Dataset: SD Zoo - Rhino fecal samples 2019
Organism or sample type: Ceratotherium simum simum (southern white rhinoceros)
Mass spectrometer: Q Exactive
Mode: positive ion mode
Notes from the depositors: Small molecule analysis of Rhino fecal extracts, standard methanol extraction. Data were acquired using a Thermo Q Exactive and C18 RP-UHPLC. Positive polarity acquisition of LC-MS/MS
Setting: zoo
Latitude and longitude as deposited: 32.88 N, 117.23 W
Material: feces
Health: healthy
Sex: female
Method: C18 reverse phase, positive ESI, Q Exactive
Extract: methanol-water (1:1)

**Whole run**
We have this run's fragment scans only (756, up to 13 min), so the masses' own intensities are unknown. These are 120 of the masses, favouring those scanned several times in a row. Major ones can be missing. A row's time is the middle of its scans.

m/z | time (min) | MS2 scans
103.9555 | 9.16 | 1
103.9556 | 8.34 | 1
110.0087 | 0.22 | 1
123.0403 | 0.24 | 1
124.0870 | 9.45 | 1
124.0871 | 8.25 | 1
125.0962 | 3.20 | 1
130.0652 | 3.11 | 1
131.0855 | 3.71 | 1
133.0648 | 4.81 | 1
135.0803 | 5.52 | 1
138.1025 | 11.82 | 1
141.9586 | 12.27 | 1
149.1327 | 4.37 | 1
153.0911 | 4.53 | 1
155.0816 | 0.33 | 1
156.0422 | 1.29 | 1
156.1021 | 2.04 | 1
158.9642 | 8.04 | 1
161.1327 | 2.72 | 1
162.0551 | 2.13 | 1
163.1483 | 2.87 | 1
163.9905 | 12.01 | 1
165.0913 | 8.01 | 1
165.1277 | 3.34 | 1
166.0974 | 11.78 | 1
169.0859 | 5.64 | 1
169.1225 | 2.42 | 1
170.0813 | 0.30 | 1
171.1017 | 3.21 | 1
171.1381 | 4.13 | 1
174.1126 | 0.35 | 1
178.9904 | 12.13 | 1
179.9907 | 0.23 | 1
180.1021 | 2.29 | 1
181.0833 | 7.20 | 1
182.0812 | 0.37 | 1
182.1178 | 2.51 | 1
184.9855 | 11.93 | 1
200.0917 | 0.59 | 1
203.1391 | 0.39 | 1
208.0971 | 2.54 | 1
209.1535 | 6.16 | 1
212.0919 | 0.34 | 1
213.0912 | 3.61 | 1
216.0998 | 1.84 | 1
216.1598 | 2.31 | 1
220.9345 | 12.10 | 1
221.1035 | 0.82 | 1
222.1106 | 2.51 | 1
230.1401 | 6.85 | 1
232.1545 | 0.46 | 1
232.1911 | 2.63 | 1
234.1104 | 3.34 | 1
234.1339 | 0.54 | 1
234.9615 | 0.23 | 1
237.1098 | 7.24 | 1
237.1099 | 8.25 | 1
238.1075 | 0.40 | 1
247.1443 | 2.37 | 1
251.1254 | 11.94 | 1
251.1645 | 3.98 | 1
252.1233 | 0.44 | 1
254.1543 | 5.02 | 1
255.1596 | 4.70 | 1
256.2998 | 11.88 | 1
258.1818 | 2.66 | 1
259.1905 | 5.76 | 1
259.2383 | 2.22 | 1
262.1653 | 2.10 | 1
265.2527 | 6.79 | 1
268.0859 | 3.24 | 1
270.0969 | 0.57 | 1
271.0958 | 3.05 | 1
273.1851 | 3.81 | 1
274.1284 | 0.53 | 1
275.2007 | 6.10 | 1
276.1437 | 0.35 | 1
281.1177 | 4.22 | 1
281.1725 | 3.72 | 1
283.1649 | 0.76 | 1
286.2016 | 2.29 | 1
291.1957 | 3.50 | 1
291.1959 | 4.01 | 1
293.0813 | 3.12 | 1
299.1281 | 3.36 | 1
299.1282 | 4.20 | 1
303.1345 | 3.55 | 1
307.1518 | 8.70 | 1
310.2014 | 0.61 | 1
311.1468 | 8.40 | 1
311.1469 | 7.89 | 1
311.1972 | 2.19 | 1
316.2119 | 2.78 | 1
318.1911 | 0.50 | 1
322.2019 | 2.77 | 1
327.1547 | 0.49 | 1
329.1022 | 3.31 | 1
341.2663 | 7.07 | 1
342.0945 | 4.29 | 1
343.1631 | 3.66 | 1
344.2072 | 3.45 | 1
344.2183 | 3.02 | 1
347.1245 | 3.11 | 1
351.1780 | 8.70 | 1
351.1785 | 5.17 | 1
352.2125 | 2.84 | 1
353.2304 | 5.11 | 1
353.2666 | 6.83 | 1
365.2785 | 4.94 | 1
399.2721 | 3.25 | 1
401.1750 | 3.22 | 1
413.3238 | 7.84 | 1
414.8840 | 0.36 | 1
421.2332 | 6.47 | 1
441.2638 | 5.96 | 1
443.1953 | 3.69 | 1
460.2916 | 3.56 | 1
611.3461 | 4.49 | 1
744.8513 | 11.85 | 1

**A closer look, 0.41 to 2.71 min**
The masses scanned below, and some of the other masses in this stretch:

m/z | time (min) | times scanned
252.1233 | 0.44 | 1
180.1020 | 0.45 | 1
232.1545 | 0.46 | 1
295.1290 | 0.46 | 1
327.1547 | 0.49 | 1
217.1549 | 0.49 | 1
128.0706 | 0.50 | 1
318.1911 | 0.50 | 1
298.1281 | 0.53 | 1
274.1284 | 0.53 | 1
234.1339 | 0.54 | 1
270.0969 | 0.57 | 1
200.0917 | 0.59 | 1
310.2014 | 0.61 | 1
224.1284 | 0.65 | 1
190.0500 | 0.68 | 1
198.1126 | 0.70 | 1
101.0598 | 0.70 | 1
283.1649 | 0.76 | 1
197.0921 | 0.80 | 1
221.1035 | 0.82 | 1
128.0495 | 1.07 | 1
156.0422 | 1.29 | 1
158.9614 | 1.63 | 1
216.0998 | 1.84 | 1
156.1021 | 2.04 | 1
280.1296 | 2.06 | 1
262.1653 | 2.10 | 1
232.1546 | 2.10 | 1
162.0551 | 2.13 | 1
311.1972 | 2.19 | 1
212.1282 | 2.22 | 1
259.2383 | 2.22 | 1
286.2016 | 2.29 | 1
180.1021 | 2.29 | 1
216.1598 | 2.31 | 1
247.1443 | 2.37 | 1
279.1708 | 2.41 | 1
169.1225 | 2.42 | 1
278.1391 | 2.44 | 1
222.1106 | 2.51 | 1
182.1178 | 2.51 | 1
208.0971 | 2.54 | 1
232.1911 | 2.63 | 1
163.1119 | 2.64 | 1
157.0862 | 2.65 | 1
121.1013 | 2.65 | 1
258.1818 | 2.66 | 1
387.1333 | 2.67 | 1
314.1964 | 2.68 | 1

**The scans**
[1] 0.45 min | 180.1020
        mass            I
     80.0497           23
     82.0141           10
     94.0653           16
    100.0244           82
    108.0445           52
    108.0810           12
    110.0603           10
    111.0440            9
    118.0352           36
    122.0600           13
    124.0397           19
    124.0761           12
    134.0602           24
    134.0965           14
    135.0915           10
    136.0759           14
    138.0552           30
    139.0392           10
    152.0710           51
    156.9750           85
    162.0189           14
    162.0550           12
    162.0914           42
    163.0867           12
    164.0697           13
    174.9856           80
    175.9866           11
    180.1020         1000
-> Ion formula C10H14NO2+; adduct and structure open.

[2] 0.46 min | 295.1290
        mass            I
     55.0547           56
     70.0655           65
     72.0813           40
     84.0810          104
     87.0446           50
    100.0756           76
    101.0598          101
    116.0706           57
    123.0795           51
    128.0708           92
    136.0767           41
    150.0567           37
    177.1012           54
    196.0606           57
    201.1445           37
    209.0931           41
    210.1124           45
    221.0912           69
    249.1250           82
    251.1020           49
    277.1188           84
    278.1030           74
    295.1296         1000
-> Ion formula C14H19N2O5+; adduct and structure open. (p = 0.99). Class: Carboxylic acids and derivatives.
Annotated peaks:
  295.1296 C14H19N2O5+ precursor
  278.1030 C14H16NO5+ (NH3 lost)
  277.1188 C14H17N2O4+ (H2O lost)
  251.1020 C12H15N2O4+ (C2H4O lost)
  210.1124 C11H16NO3+ (C3H3NO2 lost)
  209.0931 C10H13N2O3+ (C4H6O2 lost)
  196.0606 C9H10NO4+ (C5H9NO lost)
  136.0767 C8H10NO+
  128.0708 C6H10NO2+
  116.0706 C5H10NO2+
  101.0598 C5H9O2+
  100.0756 C5H10NO+
  87.0446 C4H7O2+
  84.0810 C5H10N+
  72.0813 C4H10N+
  70.0655 C4H8N+
  55.0547 C4H7+

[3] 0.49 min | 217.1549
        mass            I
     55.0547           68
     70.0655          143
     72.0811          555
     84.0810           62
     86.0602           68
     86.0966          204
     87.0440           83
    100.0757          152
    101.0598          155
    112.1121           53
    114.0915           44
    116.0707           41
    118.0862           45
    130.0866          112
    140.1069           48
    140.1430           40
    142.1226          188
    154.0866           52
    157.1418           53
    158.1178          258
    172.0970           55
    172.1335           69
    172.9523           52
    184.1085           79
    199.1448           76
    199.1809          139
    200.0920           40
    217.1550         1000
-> Ion C10H21N2O3+, likely [M+H]+ of C10H20N2O3; structure open. (p = 0.95). Class: Carboxylic acids and derivatives.
Annotated peaks:
  217.1550 C10H21N2O3+ precursor
  199.1448 C10H19N2O2+ (H2O lost)
  172.1335 C9H18NO2+ (CH3NO lost)
  172.0970 C8H14NO3+ (C2H7N lost)
  158.1178 C8H16NO2+ (C2H5NO lost)
  154.0866 C8H12NO2+
  142.1226 C8H16NO+ (C2H5NO2 lost)
  140.1430 C9H18N+ (CH3NO3 lost)
  140.1069 C8H14NO+ (C2H7NO2 lost)
  130.0866 C6H12NO2+ (C4H9NO lost)
  118.0862 C5H12NO2+ (C5H9NO lost)
  116.0707 C5H10NO2+
  114.0915 C6H12NO+
  112.1121 C7H14N+
  101.0598 C5H9O2+
  100.0757 C5H10NO+
  87.0440 C4H7O2+
  86.0966 C5H12N+
  86.0602 C4H8NO+
  84.0810 C5H10N+
  72.0811 C4H10N+
  70.0655 C4H8N+
  55.0547 C4H7+
Possible structures for C10H20N2O3 [M+H]+ (probability):
  Valylvaline, CC(C)C(N)C(=O)NC(C(=O)O)C(C)C: 6%
  2-(5-aminopentanoylamino)-3-methylbutanoic acid, CC(C)C(NC(=O)CCCCN)C(=O)O: 5%
  none of these: 89%

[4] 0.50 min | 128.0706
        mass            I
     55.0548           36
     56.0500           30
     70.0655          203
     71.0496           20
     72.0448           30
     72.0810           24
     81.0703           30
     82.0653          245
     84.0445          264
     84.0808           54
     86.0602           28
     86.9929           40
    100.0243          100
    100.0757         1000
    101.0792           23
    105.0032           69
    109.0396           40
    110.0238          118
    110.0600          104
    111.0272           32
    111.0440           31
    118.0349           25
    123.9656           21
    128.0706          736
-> Ion formula C6H10NO2+; adduct and structure open. (p = 1.00).
Annotated peaks:
  128.0706 C6H10NO2+ precursor
  110.0600 C6H8NO+ (H2O lost)
  100.0757 C5H10NO+ (CO lost)
  84.0808 C5H10N+ (CO2 lost)
  84.0445 C4H6NO+ (C2H4O lost)
  82.0653 C5H8N+ (CH2O2 lost)
  70.0655 C4H8N+ (C2H2O2 lost)

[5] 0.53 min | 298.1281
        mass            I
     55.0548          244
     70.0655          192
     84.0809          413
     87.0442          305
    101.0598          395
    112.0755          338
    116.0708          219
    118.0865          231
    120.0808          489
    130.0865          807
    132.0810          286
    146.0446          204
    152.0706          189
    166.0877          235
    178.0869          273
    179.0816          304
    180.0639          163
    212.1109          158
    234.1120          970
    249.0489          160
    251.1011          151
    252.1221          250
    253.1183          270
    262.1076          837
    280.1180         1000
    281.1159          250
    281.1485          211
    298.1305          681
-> Ion C14H20NO6+, likely [M+H]+ of C14H19NO6; structure open. (p = 0.90).
Annotated peaks:
  298.1305 C14H20NO6+ precursor
  280.1180 C14H18NO5+ (H2O lost)
  262.1076 C14H16NO4+ (2 H2O lost)
  234.1120 C13H16NO3+ (CH2O2 + H2O lost)
  178.0869 C10H12NO2+
  152.0706 C8H10NO2+
  146.0446 C5H8NO4+
  132.0810 C9H10N+
  130.0865 C6H12NO2+
  120.0808 C8H10N+
  118.0865 C5H12NO2+
  116.0708 C5H10NO2+
  112.0755 C6H10NO+
  101.0598 C5H9O2+
  87.0442 C4H7O2+
  84.0809 C5H10N+
  70.0655 C4H8N+
  55.0548 C4H7+
Possible structures for C14H19NO6 [M+H]+ (probability):
  O=C(O)C(Cc1ccccc1)NCC(=O)C(O)C(O)CO: 16%
  O=C(O)CCCC(NCCc1ccc(O)c(O)c1)C(=O)O: 14%
  O=C(O)CCCCNC(Cc1ccc(O)c(O)c1)C(=O)O (in silico): 5%
  O=C(O)C(Cc1ccccc1)NCC1(O)OCC(O)C1O: 5%
  none of these: 60%

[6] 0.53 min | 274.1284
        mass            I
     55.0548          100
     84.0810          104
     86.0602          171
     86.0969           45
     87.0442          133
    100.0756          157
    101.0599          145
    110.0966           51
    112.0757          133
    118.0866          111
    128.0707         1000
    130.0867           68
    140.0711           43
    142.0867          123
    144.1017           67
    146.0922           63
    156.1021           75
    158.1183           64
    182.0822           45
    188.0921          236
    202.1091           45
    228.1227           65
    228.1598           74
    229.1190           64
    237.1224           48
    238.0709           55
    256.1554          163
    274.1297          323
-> Ion formula C12H20NO6+; adduct and structure open. (p = 0.99).
Annotated peaks:
  274.1297 C12H20NO6+ precursor
  228.1227 C11H18NO4+ (CH2O2 lost)
  188.0921 C8H14NO4+ (C4H6O2 lost)
  182.0822 C9H12NO3+ (C3H8O3 lost)
  158.1183 C8H16NO2+
  156.1021 C8H14NO2+
  144.1017 C7H14NO2+
  142.0867 C7H12NO2+
  140.0711 C7H10NO2+
  130.0867 C6H12NO2+
  128.0707 C6H10NO2+
  118.0866 C5H12NO2+
  112.0757 C6H10NO+
  110.0966 C7H12N+
  101.0599 C5H9O2+
  100.0756 C5H10NO+
  87.0442 C4H7O2+
  86.0969 C5H12N+
  86.0602 C4H8NO+
  84.0810 C5H10N+
  55.0548 C4H7+

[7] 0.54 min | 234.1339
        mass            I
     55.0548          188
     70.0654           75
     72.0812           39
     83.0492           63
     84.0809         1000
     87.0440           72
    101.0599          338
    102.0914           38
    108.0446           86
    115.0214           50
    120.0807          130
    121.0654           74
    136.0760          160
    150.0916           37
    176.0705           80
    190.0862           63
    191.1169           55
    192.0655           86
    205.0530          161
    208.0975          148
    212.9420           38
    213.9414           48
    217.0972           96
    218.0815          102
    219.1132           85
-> Ion formula C10H20NO5+; adduct and structure open. (p = 0.95).
Annotated peaks:
  136.0760 C8H10NO+
  121.0654 C8H9O+
  120.0807 C8H10N+
  108.0446 C6H6NO+
  101.0599 C5H9O2+
  87.0440 C4H7O2+
  84.0809 C5H10N+
  83.0492 C5H7O+
  70.0654 C4H8N+
  55.0548 C4H7+

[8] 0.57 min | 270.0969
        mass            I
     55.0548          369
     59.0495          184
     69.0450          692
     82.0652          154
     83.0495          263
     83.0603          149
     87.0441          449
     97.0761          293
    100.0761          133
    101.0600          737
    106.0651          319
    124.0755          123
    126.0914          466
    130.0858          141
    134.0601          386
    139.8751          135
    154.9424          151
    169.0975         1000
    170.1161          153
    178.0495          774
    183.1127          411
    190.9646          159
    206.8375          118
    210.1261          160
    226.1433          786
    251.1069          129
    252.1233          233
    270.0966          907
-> Fragments with one fitting formula: 126.0914 C7H12NO+, 124.0755 C7H10NO+, 106.0651 C7H8N+, 101.0600 C5H9O2+, 100.0761 C5H10NO+, 97.0761 C5H9N2+, 87.0441 C4H7O2+, 83.0603 C4H7N2+, 83.0495 C5H7O+, 82.0652 C5H8N+, 69.0450 C3H5N2+, 59.0495 C3H7O+, 55.0548 C4H7+. No formula scored well. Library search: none.

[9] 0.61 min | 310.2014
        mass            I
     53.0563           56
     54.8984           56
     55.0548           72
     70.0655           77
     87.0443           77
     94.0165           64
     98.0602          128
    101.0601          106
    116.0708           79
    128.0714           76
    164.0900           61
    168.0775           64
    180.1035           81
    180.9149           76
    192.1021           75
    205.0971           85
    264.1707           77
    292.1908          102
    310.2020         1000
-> Ion formula C17H28NO4+; adduct and structure open. (p = 0.91).
Annotated peaks:
  310.2020 C17H28NO4+ precursor
  292.1908 C17H26NO3+ (H2O lost)
  192.1021 C11H14NO2+
  168.0775 C9H12O3+•
  128.0714 C6H10NO2+
  116.0708 C5H10NO2+
  101.0601 C5H9O2+
  98.0602 C5H8NO+
  87.0443 C4H7O2+
  70.0655 C4H8N+
  55.0548 C4H7+

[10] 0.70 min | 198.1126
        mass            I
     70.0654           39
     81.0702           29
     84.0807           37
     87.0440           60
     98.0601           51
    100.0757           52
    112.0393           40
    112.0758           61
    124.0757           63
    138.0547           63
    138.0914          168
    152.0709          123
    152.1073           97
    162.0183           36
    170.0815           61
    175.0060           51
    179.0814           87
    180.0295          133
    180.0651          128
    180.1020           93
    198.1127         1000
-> Ion formula C10H16NO3+; adduct and structure open. (p = 0.98).
Annotated peaks:
  198.1127 C10H16NO3+ precursor
  180.1020 C10H14NO2+ (H2O lost)
  170.0815 C8H12NO3+ (C2H4 lost)
  152.1073 C9H14NO+ (CH2O2 lost)
  152.0709 C8H10NO2+ (C2H6O lost)
  138.0914 C8H12NO+ (C2H4O2 lost)
  138.0547 C7H8NO2+ (C3H8O lost)
  124.0757 C7H10NO+ (C3H6O2 lost)
  112.0758 C6H10NO+ (C4H6O2 lost)
  112.0393 C5H6NO2+ (C5H10O lost)
  100.0757 C5H10NO+ (C5H6O2 lost)
  98.0601 C5H8NO+
  87.0440 C4H7O2+
  84.0807 C5H10N+
  81.0702 C6H9+
  70.0654 C4H8N+
Possible structures for C10H15NO3 [M+H]+ (probability):
  1,6-octadienoylglycine, CC=CCCCC(C=O)=NCC(=O)O: 12%
  Mutanocyclin, CC(=O)C1=C(O)C(CC(C)C)NC1=O: 4%
  none of these: 84%

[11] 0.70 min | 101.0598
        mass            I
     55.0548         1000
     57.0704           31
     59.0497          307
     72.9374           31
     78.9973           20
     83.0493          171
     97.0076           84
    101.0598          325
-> Ion formula C5H9O2+; adduct and structure open. (p = 1.00). Class: Lactones.
Annotated peaks:
  101.0598 C5H9O2+ precursor
  83.0493 C5H7O+ (H2O lost)
  59.0497 C3H7O+ (C2H2O lost)
  55.0548 C4H7+ (CH2O2 lost)

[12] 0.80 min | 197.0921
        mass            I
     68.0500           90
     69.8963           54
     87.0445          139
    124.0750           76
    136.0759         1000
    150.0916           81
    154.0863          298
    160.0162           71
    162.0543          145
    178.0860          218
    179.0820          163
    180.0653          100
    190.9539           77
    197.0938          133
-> Ion C9H13N2O3+, likely [M+H]+ of C9H12N2O3; structure open. (p = 0.90).
Annotated peaks:
  197.0938 C9H13N2O3+ precursor
  180.0653 C9H10NO3+ (NH3 lost)
  179.0820 C9H11N2O2+ (H2O lost)
  162.0543 C9H8NO2+ (H2O + NH3 lost)
  154.0863 C8H12NO2+ (HNCO lost)
  136.0759 C8H10NO+ (CH3NO2 lost)
  124.0750 C7H10NO+ (C2H3NO2 lost)
  87.0445 C4H7O2+
  68.0500 C4H6N+
Possible structures for C9H12N2O3 [M+H]+ (probability):
  NC(=O)c1ccn(CCCC(=O)O)c1 (in silico): 10%
  NC(=O)c1cccn1CCCC(=O)O (in silico): 4%
  none of these: 86%

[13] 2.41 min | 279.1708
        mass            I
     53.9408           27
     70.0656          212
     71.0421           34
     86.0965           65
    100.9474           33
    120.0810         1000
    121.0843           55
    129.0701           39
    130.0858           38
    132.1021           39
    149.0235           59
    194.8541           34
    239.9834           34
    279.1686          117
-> Tentative: H-Phe-Leu-OH (C15H22N2O3, [M+H]+), CC(C)CC(NC(=O)C(N)Cc1ccccc1)C(=O)O, or a close isomer. Alternative with the same formula: Phenylalanylisoleucine (CCC(C)C(NC(=O)C(N)Cc1ccccc1)C(=O)O). Belongs to Carboxylic acids and derivatives.
Annotated peaks:
  279.1686 C15H23N2O3+ precursor
  132.1021 C6H14NO2+
  130.0858 C6H12NO2+
  120.0810 C8H10N+
  86.0965 C5H12N+
  70.0656 C4H8N+

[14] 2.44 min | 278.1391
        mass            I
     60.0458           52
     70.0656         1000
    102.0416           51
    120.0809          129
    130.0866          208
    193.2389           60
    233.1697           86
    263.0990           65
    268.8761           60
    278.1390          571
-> Ion formula C15H20NO4+; adduct and structure open. (p = 0.99).
Annotated peaks:
  278.1390 C15H20NO4+ precursor
  130.0866 C6H12NO2+
  120.0809 C8H10N+
  70.0656 C4H8N+

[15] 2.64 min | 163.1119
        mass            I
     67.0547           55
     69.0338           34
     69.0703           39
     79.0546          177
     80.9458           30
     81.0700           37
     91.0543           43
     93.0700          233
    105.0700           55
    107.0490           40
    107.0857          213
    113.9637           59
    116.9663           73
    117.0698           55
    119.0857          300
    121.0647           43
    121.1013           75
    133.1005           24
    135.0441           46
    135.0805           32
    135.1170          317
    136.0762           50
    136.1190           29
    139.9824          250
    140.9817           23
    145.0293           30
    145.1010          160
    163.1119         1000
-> Ion formula C11H15O+; adduct and structure open. (p = 1.00).
Annotated peaks:
  163.1119 C11H15O+ precursor
  145.1010 C11H13+ (H2O lost)
  135.1170 C10H15+ (CO lost)
  135.0805 C9H11O+ (C2H4 lost)
  133.1005 C10H13+ (CH2O lost)
  121.1013 C9H13+ (C2H2O lost)
  121.0647 C8H9O+ (C3H6 lost)
  119.0857 C9H11+ (C2H4O lost)
  117.0698 C9H9+ (C2H6O lost)
  107.0857 C8H11+ (C3H4O lost)
  107.0490 C7H7O+ (C4H8 lost)
  105.0700 C8H9+ (C3H6O lost)
  93.0700 C7H9+ (C4H6O lost)
  91.0543 C7H7+ (C4H8O lost)
  81.0700 C6H9+ (C5H6O lost)
  79.0546 C6H7+ (C5H8O lost)
  69.0703 C5H9+ (C6H6O lost)
  69.0338 C4H5O+ (C7H10 lost)
  67.0547 C5H7+ (C6H8O lost)

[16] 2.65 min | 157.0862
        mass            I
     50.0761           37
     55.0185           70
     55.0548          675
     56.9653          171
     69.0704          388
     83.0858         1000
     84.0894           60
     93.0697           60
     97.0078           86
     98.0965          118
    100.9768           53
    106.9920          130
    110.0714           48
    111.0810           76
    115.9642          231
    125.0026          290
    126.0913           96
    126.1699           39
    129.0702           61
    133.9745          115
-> Ion formula C8H13O3+; adduct and structure open. (p = 1.00).
Annotated peaks:
  111.0810 C7H11O+ (CH2O2 lost)
  93.0697 C7H9+ (CH2O2 + H2O lost)
  83.0858 C6H11+ (C2H2O3 lost)
  69.0704 C5H9+ (C3H4O3 lost)
  55.0548 C4H7+
  55.0185 C3H3O+
Possible structures (probability):
  Suberic acid, O=C(O)CCCCCCC(=O)O as [M+H-H2O]+: 19%
  3,3,5-trimethyloxane-2,6-dione, CC1CC(C)(C)C(=O)OC1=O as [M+H]+: 8%
  3-ethyl-3-methyloxane-2,6-dione, CCC1(C)CCC(=O)OC1=O as [M+H]+: 7%
  3,3-dimethyloxepane-2,7-dione, CC1(C)CCCC(=O)OC1=O as [M+H]+: 6%
  none of these: 60%

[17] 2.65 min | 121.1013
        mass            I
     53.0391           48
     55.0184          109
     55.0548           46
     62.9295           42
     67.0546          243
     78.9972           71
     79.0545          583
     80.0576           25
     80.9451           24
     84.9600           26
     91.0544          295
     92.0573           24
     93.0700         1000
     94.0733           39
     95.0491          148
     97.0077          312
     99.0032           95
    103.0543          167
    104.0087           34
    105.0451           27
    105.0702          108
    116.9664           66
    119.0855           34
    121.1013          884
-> Ion formula C9H13+; adduct and structure open. (p = 1.00).
Annotated peaks:
  121.1013 C9H13+ precursor
  105.0702 C8H9+ (CH4 lost)
  93.0700 C7H9+ (C2H4 lost)
  91.0544 C7H7+ (C2H6 lost)
  79.0545 C6H7+ (C3H6 lost)
  67.0546 C5H7+ (C4H6 lost)
  55.0548 C4H7+ (C5H6 lost)
  53.0391 C4H5+ (C5H8 lost)

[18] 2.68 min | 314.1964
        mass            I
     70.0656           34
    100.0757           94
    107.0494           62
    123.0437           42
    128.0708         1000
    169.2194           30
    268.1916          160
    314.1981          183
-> Ion formula C16H28NO5+; adduct and structure open. (p = 0.99). Class: Carboxylic acids and derivatives.
Annotated peaks:
  314.1981 C16H28NO5+ precursor
  268.1916 C15H26NO3+ (CH2O2 lost)
  128.0708 C6H10NO2+
  123.0437 C7H7O2+
  107.0494 C7H7O+
  100.0757 C5H10NO+

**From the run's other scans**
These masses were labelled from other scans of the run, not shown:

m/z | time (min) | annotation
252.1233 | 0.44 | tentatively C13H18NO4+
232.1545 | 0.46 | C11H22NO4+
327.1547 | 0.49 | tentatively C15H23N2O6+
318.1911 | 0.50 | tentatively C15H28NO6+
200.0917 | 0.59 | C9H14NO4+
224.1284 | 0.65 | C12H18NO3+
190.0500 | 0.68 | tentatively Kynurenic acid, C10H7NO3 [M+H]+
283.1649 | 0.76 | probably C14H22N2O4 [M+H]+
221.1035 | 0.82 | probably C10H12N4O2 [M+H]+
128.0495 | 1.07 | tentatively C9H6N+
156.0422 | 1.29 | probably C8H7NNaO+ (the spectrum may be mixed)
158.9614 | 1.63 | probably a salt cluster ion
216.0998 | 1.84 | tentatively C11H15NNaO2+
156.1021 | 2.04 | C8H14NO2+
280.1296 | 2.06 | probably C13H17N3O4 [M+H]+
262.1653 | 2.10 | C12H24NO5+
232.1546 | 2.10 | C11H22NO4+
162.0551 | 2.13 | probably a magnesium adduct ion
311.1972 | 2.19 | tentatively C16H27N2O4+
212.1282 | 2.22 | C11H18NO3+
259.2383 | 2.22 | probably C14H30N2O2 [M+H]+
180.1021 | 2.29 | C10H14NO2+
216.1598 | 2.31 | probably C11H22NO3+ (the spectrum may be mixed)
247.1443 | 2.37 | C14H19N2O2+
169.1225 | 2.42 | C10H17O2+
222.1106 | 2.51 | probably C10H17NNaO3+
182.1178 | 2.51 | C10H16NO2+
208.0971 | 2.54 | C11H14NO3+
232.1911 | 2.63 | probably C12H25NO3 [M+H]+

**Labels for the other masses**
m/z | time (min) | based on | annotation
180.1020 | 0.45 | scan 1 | probably C10H14NO2+
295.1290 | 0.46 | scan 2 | C14H19N2O5+
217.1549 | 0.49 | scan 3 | probably C10H20N2O3 [M+H]+
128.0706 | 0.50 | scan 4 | C6H10NO2+
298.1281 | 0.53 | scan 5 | probably C14H19NO6 [M+H]+
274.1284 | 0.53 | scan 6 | C12H20NO6+
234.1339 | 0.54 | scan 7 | C10H20NO5+
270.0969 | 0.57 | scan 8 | not assigned
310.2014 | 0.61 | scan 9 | C17H28NO4+
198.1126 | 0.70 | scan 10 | C10H16NO3+
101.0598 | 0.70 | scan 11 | C5H9O2+
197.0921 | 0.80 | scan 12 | probably C9H12N2O3 [M+H]+
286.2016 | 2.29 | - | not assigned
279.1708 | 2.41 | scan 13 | tentatively H-Phe-Leu-OH or an isomer, C15H22N2O3 [M+H]+
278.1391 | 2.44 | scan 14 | C15H20NO4+
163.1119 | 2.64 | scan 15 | C11H15O+
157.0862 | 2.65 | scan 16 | C8H13O3+
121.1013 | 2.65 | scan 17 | C9H13+
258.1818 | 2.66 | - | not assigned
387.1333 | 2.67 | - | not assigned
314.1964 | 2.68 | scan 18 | C16H28NO5+